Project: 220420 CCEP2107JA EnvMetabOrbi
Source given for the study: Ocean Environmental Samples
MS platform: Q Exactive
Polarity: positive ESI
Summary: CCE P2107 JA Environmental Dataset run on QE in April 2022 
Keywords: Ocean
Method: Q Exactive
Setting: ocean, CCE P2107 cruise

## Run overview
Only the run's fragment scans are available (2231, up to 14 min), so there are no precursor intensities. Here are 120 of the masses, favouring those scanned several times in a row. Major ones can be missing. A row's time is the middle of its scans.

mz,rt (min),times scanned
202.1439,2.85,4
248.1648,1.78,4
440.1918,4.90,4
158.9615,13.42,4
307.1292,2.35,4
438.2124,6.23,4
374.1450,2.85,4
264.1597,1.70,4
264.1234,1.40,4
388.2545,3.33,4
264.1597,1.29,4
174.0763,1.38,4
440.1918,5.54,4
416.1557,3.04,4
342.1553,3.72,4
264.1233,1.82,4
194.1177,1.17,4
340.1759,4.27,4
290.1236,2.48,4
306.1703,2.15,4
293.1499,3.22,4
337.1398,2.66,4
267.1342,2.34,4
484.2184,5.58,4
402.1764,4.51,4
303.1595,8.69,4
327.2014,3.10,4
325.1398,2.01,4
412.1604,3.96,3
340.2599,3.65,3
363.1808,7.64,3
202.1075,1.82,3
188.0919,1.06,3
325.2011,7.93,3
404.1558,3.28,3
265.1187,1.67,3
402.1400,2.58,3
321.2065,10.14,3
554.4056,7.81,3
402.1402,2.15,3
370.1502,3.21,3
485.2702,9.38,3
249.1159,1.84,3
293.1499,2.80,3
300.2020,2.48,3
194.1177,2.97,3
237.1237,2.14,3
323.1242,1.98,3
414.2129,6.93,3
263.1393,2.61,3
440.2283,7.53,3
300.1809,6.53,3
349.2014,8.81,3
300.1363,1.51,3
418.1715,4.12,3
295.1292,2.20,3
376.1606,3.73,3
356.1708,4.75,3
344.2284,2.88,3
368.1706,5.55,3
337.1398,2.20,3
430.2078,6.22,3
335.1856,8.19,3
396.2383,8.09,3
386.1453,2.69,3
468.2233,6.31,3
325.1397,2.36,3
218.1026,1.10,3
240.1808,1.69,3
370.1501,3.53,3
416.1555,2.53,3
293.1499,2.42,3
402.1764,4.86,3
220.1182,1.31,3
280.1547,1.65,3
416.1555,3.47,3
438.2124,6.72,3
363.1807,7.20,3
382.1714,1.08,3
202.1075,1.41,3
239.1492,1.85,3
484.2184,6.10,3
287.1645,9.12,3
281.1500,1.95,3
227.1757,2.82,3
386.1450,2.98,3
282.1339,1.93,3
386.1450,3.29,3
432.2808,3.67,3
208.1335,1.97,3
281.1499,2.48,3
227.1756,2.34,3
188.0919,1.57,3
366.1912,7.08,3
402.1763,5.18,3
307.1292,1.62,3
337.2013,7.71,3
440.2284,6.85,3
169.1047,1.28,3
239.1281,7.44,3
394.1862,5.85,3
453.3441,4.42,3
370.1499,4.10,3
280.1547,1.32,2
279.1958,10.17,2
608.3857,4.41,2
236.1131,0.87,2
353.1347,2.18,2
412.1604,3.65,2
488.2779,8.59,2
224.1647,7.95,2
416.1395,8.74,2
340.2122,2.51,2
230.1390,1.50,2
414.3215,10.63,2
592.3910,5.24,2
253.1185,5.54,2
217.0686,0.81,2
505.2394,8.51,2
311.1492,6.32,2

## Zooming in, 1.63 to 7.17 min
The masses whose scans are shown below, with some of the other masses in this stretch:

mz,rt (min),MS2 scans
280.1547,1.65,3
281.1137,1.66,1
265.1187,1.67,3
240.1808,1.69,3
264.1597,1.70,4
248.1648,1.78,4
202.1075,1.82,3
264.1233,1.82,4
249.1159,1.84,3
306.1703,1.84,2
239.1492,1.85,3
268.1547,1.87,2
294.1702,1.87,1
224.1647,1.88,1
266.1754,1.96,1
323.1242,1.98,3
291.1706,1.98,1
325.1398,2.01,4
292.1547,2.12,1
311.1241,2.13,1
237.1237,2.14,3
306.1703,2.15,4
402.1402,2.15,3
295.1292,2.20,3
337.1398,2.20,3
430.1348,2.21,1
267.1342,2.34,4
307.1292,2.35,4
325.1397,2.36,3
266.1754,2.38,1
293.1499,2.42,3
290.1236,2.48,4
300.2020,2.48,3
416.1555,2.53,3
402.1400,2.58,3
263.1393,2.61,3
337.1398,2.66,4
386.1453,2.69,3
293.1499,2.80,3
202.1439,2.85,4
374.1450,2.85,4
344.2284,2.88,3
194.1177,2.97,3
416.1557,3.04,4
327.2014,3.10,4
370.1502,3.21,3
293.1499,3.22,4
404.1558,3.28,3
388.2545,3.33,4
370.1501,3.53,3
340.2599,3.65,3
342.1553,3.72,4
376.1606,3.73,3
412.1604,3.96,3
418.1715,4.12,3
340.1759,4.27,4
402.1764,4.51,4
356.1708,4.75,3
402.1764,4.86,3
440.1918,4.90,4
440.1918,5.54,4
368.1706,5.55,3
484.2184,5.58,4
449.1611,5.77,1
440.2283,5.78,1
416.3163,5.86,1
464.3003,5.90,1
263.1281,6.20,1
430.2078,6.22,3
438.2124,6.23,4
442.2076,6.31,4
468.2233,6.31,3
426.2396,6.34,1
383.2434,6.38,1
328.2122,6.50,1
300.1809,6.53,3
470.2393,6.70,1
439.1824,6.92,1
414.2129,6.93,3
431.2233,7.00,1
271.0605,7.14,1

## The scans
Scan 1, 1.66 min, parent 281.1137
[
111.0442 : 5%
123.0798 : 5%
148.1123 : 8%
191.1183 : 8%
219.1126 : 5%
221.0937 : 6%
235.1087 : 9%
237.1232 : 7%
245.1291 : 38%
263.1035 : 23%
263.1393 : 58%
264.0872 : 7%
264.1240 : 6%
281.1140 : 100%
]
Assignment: Ion formula probably C13H17N2O5+. The call may need more than this one scan.

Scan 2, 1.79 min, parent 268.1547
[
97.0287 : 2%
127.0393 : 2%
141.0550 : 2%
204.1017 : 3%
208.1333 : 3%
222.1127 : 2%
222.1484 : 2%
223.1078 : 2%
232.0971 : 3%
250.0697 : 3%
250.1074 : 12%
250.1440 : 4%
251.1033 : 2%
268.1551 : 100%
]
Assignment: The ion is C14H22NO4+. Confidence 0.94.
Fragment ions:
  97.0287 C5H5O2+
  127.0393 C6H7O3+
  141.0550 C7H9O3+
  204.1017 C12H14NO2+
  208.1333 C12H18NO2+ loss of C2H4O2
  222.1127 C12H16NO3+ loss of C2H6O
  222.1484 C13H20NO2+ loss of CH2O2
  250.1440 C14H20NO3+ loss of H2O
  268.1551 C14H22NO4+ (precursor)

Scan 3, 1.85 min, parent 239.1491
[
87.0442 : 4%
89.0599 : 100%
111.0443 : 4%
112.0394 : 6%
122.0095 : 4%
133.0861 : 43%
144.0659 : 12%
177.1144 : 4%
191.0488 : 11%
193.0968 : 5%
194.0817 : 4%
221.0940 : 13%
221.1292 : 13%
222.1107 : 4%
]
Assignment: Low-mass fragments fit 112.0394 C5H6NO2+, 89.0599 C4H9O2+. Commonly read as 89.0599 (polyethylene glycol unit), though other structures fit. Formula candidates: C10H23O6+, score 0.40. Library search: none.

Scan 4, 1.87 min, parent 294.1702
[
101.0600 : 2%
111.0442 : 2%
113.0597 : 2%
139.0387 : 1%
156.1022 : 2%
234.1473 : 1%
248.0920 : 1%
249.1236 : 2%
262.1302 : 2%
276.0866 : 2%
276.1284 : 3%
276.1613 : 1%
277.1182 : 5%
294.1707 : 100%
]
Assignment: Ion formula probably C16H24NO4+. The call may need more than this one scan. Confidence 0.61.
Fragment ions:
  101.0600 C5H9O2+
  111.0442 C6H7O2+
  113.0597 C6H9O2+
  139.0387 C7H7O3+
  156.1022 C8H14NO2+
  294.1707 C16H24NO4+ (precursor)

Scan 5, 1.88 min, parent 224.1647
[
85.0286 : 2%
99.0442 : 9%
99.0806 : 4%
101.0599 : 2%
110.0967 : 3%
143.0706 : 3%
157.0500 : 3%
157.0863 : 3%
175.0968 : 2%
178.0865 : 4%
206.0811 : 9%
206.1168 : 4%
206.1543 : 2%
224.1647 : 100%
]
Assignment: Ion formula probably C13H22NO2+. The call may need more than this one scan.

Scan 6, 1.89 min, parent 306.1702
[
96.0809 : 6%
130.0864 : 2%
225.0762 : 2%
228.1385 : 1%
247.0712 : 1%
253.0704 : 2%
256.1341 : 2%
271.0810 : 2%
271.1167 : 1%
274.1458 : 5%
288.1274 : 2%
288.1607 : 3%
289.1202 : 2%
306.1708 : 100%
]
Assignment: Likely formula C17H23NO4 ([M+H]+, ion C17H24NO4+). Confidence 0.86.
Fragment ions:
  96.0809 C6H10N+
  130.0864 C6H12NO2+
  228.1385 C15H18NO+ loss of C2H6O3
  256.1341 C16H18NO2+
  288.1607 C17H22NO3+ loss of H2O
  306.1708 C17H24NO4+ (precursor)
Possible structures for C17H23NO4 [M+H]+ (probability):
  COC1CC=C2CCN3CCCC4(O)COC(=O)C=C4C23C1, p=0.18
  other, p=0.82

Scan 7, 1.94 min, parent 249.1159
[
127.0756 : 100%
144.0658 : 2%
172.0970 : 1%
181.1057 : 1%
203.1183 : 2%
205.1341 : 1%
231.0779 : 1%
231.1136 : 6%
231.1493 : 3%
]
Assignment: Low-mass fragments fit 127.0756 C7H11O2+. Formula candidates: C11H21O4S+, score 0.33. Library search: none.

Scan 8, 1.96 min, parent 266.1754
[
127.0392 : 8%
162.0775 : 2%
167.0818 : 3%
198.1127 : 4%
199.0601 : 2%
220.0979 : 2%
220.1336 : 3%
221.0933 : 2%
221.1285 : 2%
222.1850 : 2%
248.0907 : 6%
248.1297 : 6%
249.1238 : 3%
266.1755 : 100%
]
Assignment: The ion is C15H24NO3+. This ion alone may not settle the call.

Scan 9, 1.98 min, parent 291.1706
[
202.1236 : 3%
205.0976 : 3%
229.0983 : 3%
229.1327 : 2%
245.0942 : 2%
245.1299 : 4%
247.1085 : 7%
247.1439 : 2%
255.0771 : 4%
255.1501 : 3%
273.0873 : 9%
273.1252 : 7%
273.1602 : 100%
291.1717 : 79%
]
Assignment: Tentatively Procaterol, CCC(NC(C)C)C(O)c1ccc(O)c2nc(O)ccc12 or a related isomer (C16H22N2O3, [M+H]+). Confidence 0.61.
Fragment ions:
  247.1085 C13H15N2O3+ loss of C3H8
  273.1602 C16H21N2O2+ loss of H2O
  291.1717 C16H23N2O3+ (precursor)
Possible structures for C16H22N2O3 [M+H]+ (probability):
  Procaterol, CCC(NC(C)C)C(O)c1ccc(O)c2nc(O)ccc12, p=0.38
  CC1CC23NC4CCN2C(=O)CCC32C(CC(=O)C42)C1O (in silico), p=0.03
  other, p=0.59

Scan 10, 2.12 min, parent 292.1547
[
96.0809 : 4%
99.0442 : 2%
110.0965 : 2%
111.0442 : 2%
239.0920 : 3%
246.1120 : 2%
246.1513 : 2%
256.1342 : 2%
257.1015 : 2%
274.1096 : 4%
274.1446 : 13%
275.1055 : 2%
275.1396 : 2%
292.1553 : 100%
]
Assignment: Likely formula C16H21NO4 ([M+H]+, ion C16H22NO4+). Confidence 0.85.
Fragment ions:
  96.0809 C6H10N+
  99.0442 C5H7O2+
  110.0965 C7H12N+
  111.0442 C6H7O2+
  246.1120 C14H16NO3+ loss of C2H6O
  256.1342 C16H18NO2+ loss of 2 H2O
  274.1446 C16H20NO3+ loss of H2O
  292.1553 C16H22NO4+ (precursor)

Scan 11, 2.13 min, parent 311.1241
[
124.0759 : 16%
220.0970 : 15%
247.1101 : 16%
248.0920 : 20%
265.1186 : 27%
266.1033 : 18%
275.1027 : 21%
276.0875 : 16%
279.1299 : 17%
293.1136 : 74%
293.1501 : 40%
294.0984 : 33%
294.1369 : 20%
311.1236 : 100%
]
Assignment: Likely formula C14H18N2O6 ([M+H]+, ion C14H19N2O6+). Confidence 0.85.
Fragment ions:
  124.0759 C7H10NO+
  220.0970 C12H14NO3+ loss of C2H5NO3
  248.0920 C13H14NO4+ loss of CH5NO2
  265.1186 C13H17N2O4+ loss of CH2O2
  266.1033 C13H16NO5+ loss of CH3NO
  275.1027 C14H15N2O4+ loss of 2 H2O
  276.0875 C14H14NO5+ loss of H2O + NH3
  293.1136 C14H17N2O5+ loss of H2O
  294.0984 C14H16NO6+ loss of NH3
  311.1236 C14H19N2O6+ (precursor)

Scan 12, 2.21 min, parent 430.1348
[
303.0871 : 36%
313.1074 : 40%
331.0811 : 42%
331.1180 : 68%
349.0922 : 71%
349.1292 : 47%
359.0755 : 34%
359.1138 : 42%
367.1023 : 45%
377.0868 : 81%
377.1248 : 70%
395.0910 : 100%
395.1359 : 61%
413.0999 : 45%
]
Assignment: Likely formula C18H20O11 ([M+NH4]+, ion C18H24NO11+). Confidence 0.93.
Fragment ions:
  303.0871 C16H15O6+
  331.0811 C17H15O7+
  349.0922 C17H17O8+
  367.1023 C17H19O9+ loss of CH5NO2
  377.0868 C18H17O9+ loss of 2 H2O + NH3

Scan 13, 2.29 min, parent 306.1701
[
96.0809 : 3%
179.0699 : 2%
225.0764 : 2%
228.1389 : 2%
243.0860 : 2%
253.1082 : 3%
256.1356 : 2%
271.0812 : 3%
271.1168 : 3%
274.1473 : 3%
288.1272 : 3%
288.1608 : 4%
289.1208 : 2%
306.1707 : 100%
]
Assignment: Likely formula C17H23NO4 ([M+H]+, ion C17H24NO4+).

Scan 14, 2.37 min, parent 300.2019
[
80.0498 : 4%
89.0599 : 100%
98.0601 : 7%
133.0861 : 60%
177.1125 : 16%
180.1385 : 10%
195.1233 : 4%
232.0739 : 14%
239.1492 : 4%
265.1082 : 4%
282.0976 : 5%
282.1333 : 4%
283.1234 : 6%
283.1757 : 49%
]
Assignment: [M+NH4]+ of C12H26O7, probably Hexaethylene glycol, OCCOCCOCCOCCOCCOCCO. Confidence 0.74. Class: Organooxygen compounds.
Fragment ions:
  89.0599 C4H9O2+ from *CCOCCO
  180.1385 C11H18NO+
  239.1492 C10H23O6+ from *OCCOCCOCCOCCOCCO
  283.1757 C12H27O7+ loss of NH3
Possible structures for C12H26O7 [M+NH4]+ (probability):
  Hexaethylene glycol, OCCOCCOCCOCCOCCOCCO, p=0.74
  other, p=0.26

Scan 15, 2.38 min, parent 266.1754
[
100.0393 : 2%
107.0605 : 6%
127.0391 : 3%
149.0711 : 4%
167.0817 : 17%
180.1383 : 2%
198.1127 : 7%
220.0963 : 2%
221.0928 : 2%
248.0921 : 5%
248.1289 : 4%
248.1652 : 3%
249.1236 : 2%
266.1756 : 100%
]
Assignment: Ion formula probably C15H24NO3+.

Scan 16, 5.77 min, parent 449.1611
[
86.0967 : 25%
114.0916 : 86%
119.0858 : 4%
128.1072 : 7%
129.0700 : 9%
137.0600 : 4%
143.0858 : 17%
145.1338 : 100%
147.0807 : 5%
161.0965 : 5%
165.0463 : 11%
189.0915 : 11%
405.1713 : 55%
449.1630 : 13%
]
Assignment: Ion formula probably C20H31Cl2N2O5+. Confidence 0.64.
Fragment ions:
  86.0967 C5H12N+
  114.0916 C6H12NO+
  119.0858 C9H11+
  128.1072 C7H14NO+
  129.0700 C10H9+
  143.0858 C11H11+
  145.1338 C7H17N2O+
  147.0807 C10H11O+
  161.0965 C11H13O+
  165.0463 C10H10Cl+
  189.0915 C12H13O2+
  405.1713 C19H31Cl2N2O3+ loss of CO2
  449.1630 C20H31Cl2N2O5+ (precursor)

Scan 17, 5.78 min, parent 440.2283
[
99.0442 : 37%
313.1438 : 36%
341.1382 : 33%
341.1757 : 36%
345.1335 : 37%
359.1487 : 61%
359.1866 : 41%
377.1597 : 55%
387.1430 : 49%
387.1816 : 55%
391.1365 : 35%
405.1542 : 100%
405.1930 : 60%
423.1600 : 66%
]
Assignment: Likely formula C22H30O8 ([M+NH4]+, ion C22H34NO8+). Confidence 0.94.
Fragment ions:
  99.0442 C5H7O2+
  313.1438 C19H21O4+
  341.1382 C20H21O5+
  341.1757 C21H25O4+
  345.1335 C19H21O6+
  359.1487 C20H23O6+
  359.1866 C21H27O5+
  377.1597 C20H25O7+
  387.1816 C22H27O6+ loss of 2 H2O + NH3

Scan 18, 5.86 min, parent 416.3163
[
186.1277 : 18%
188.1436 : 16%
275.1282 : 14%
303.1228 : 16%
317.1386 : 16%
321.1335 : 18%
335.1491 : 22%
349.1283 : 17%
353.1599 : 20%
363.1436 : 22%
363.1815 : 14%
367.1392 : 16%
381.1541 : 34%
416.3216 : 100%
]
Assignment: Formula: undetermined. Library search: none.

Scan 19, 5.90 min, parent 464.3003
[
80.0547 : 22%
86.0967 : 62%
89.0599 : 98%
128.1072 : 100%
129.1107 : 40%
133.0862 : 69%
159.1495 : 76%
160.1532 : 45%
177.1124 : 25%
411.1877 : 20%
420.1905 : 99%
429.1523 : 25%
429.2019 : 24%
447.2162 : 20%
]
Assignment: Low-mass fragments fit 159.1495 C8H19N2O+, 128.1072 C7H14NO+, 89.0599 C4H9O2+, 86.0967 C5H12N+. Commonly read as 89.0599 (polyethylene glycol unit), 86.0967 (leucine or isoleucine immonium), though other structures fit. Formula: undetermined. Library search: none.

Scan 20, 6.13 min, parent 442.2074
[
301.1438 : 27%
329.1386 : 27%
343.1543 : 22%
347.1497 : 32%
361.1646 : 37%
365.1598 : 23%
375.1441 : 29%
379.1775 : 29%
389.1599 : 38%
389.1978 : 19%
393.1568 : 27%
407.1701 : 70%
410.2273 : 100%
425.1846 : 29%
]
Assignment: Likely formula C21H28O9 ([M+NH4]+, ion C21H32NO9+). Confidence 0.96.
Fragment ions:
  301.1438 C18H21O4+
  329.1386 C19H21O5+
  343.1543 C20H23O5+
  347.1497 C19H23O6+
  361.1646 C20H25O6+
  365.1598 C19H25O7+ loss of C2H7NO2
  375.1441 C20H23O7+
  389.1599 C21H25O7+ loss of 2 H2O + NH3
  407.1701 C21H27O8+ loss of H2O + NH3

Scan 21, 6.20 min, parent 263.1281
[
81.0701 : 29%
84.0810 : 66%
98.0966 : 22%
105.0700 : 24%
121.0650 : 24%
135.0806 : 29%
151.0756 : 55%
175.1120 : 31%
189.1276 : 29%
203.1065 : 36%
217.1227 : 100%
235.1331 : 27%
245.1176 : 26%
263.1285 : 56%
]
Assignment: Precursor loses CO to 235.1331, CH2O2 to 217.1227, C2H4O2 to 203.1065, C2H2O3 to 189.1276. Low-mass fragments fit 151.0756 C9H11O2+, 135.0806 C9H11O+, 121.0650 C8H9O+, 105.0700 C8H9+, 98.0966 C6H12N+, 84.0810 C5H10N+, 81.0701 C6H9+. Commonly read as 84.0810 (lysine or pipecolate immonium), though other structures fit. Formula: undetermined. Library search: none.

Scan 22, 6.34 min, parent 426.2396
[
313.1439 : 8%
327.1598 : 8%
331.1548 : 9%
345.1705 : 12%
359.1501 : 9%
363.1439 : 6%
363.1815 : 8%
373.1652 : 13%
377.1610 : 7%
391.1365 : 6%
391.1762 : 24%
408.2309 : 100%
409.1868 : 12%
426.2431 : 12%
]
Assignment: Formula candidates: C22H37NO5P+, score 0.67. If right, neutral C22H36NO5P, [M+H]+. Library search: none.

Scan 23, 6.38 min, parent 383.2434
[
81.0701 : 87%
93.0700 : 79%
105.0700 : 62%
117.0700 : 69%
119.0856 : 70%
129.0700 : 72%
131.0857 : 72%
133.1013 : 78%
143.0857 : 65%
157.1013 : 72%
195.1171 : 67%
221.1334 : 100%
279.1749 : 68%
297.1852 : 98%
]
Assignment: Likely formula C21H34O6 ([M+H]+, ion C21H35O6+). Confidence 0.98.
Fragment ions:
  81.0701 C6H9+
  93.0700 C7H9+
  105.0700 C8H9+
  117.0700 C9H9+
  119.0856 C9H11+
  129.0700 C10H9+
  131.0857 C10H11+
  143.0857 C11H11+
  157.1013 C12H13+
  195.1171 C15H15+
  279.1749 C20H23O+
  297.1852 C20H25O2+
Possible structures for C21H34O6 [M+H]+ (probability):
  COC(=O)CCCC=CCC1C(O)CC(O)C1C=CC(O)CCCC(C)=O, p=0.10
  other, p=0.90

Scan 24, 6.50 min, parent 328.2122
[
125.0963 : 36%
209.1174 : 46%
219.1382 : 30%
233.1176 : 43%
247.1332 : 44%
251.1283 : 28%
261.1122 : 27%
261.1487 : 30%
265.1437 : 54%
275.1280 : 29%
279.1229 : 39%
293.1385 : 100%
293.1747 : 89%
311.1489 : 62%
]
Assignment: Likely formula C17H26O5 ([M+NH4]+, ion C17H30NO5+). Confidence 0.95.
Fragment ions:
  125.0963 C8H13O+
  209.1174 C12H17O3+
  219.1382 C14H19O2+
  233.1176 C14H17O3+
  247.1332 C15H19O3+
  251.1283 C14H19O4+
  261.1487 C16H21O3+
  265.1437 C15H21O4+
  293.1747 C17H25O4+ loss of H2O + NH3

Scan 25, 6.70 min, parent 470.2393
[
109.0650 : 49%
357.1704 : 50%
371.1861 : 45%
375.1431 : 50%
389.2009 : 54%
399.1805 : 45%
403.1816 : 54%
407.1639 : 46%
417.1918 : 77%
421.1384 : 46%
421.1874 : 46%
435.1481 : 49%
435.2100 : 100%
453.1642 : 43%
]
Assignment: Likely formula C23H32O9 ([M+NH4]+, ion C23H36NO9+). Confidence 0.94.
Fragment ions:
  109.0650 C7H9O+
  357.1704 C21H25O5+
  371.1861 C22H27O5+
  399.1805 C23H27O6+
  417.1918 C23H29O7+ loss of 2 H2O + NH3
  421.1874 C22H29O8+

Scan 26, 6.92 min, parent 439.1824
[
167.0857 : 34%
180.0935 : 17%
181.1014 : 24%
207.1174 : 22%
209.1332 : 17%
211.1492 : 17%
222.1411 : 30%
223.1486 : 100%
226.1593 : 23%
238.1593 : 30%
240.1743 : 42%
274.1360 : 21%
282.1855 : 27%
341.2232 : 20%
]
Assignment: Probably not a sample metabolite as such: calcium adduct ion, CaC13H34N3O9Na+. Confidence 0.54.

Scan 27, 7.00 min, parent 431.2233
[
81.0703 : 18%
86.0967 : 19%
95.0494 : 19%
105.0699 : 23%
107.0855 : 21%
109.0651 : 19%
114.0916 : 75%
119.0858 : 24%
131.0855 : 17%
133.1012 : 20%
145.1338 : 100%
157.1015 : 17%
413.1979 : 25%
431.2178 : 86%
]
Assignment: Low-mass fragments fit 157.1015 C12H13+, 145.1338 C7H17N2O+, 131.0855 C10H11+, 119.0858 C9H11+, 114.0916 C6H12NO+, 109.0651 C7H9O+, 107.0855 C8H11+, 105.0699 C8H9+, 95.0494 C6H7O+, 86.0967 C5H12N+, 81.0703 C6H9+. Commonly read as 86.0967 (leucine or isoleucine immonium), though other structures fit. Formula: undetermined. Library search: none.

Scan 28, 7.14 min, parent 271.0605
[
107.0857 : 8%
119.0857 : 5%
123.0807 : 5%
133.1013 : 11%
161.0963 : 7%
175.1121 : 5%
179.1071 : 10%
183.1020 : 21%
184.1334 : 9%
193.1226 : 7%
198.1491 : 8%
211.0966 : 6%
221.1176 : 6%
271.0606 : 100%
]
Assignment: Formula: undetermined. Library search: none.

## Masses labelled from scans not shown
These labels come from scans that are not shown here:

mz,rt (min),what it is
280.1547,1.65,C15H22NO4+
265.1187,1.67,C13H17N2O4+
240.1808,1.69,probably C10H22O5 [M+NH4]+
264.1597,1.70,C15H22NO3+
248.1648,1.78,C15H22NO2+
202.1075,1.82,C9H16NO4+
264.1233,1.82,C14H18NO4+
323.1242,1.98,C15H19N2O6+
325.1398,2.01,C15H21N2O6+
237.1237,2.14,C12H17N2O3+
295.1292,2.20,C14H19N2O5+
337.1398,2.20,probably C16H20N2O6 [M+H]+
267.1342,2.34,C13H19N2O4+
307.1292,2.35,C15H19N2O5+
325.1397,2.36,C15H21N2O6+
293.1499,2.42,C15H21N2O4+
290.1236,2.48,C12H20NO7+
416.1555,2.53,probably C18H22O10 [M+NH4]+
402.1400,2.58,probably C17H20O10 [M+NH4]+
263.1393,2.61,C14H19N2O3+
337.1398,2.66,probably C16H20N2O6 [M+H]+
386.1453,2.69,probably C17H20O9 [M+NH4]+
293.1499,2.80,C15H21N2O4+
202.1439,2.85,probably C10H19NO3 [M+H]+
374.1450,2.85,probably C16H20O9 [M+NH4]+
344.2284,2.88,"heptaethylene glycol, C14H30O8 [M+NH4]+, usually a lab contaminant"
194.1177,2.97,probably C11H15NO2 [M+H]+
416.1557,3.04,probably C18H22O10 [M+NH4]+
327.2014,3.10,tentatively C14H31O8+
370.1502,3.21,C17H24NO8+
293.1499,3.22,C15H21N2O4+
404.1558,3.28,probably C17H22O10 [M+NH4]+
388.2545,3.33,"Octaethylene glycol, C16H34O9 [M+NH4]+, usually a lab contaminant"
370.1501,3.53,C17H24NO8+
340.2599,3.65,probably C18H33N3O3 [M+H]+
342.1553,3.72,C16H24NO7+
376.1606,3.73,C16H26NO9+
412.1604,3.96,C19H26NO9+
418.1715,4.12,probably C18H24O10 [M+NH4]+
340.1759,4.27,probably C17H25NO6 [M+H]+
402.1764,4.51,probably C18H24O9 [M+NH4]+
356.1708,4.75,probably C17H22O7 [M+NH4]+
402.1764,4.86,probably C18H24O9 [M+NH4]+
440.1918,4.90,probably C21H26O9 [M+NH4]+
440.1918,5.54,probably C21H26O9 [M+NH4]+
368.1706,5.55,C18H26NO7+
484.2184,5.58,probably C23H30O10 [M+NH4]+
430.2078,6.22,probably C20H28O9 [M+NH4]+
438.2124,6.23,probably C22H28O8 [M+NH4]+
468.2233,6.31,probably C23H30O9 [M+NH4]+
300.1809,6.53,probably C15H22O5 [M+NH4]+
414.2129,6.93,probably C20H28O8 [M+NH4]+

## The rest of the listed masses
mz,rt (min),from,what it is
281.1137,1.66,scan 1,tentatively C13H17N2O5+
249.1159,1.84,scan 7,unassigned
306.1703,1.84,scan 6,probably C17H23NO4 [M+H]+
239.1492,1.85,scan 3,unassigned
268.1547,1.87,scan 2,C14H22NO4+
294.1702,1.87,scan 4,tentatively C16H24NO4+
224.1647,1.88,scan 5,tentatively C13H22NO2+
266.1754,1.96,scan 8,probably C15H24NO3+
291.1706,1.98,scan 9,"tentatively Procaterol or an isomer, C16H22N2O3 [M+H]+"
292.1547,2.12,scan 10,probably C16H21NO4 [M+H]+
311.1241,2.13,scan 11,probably C14H18N2O6 [M+H]+
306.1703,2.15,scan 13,probably C17H23NO4 [M+H]+
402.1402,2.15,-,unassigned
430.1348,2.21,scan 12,probably C18H20O11 [M+NH4]+
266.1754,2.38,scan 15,tentatively C15H24NO3+
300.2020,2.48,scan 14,"likely Hexaethylene glycol, C12H26O7 [M+NH4]+, usually a lab contaminant"
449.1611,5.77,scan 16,tentatively C20H31Cl2N2O5+
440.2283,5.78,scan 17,probably C22H30O8 [M+NH4]+
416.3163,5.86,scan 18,unassigned
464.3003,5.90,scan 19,unassigned
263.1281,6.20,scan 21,unassigned
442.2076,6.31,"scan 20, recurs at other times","probably C21H28O9 [M+NH4]+ (perhaps background, or a peak's tail)"
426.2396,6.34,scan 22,unassigned
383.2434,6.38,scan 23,probably C21H34O6 [M+H]+
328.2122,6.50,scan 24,probably C17H26O5 [M+NH4]+
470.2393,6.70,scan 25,probably C23H32O9 [M+NH4]+
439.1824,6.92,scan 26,probably a calcium adduct ion
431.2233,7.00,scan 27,unassigned
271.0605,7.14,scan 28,unassigned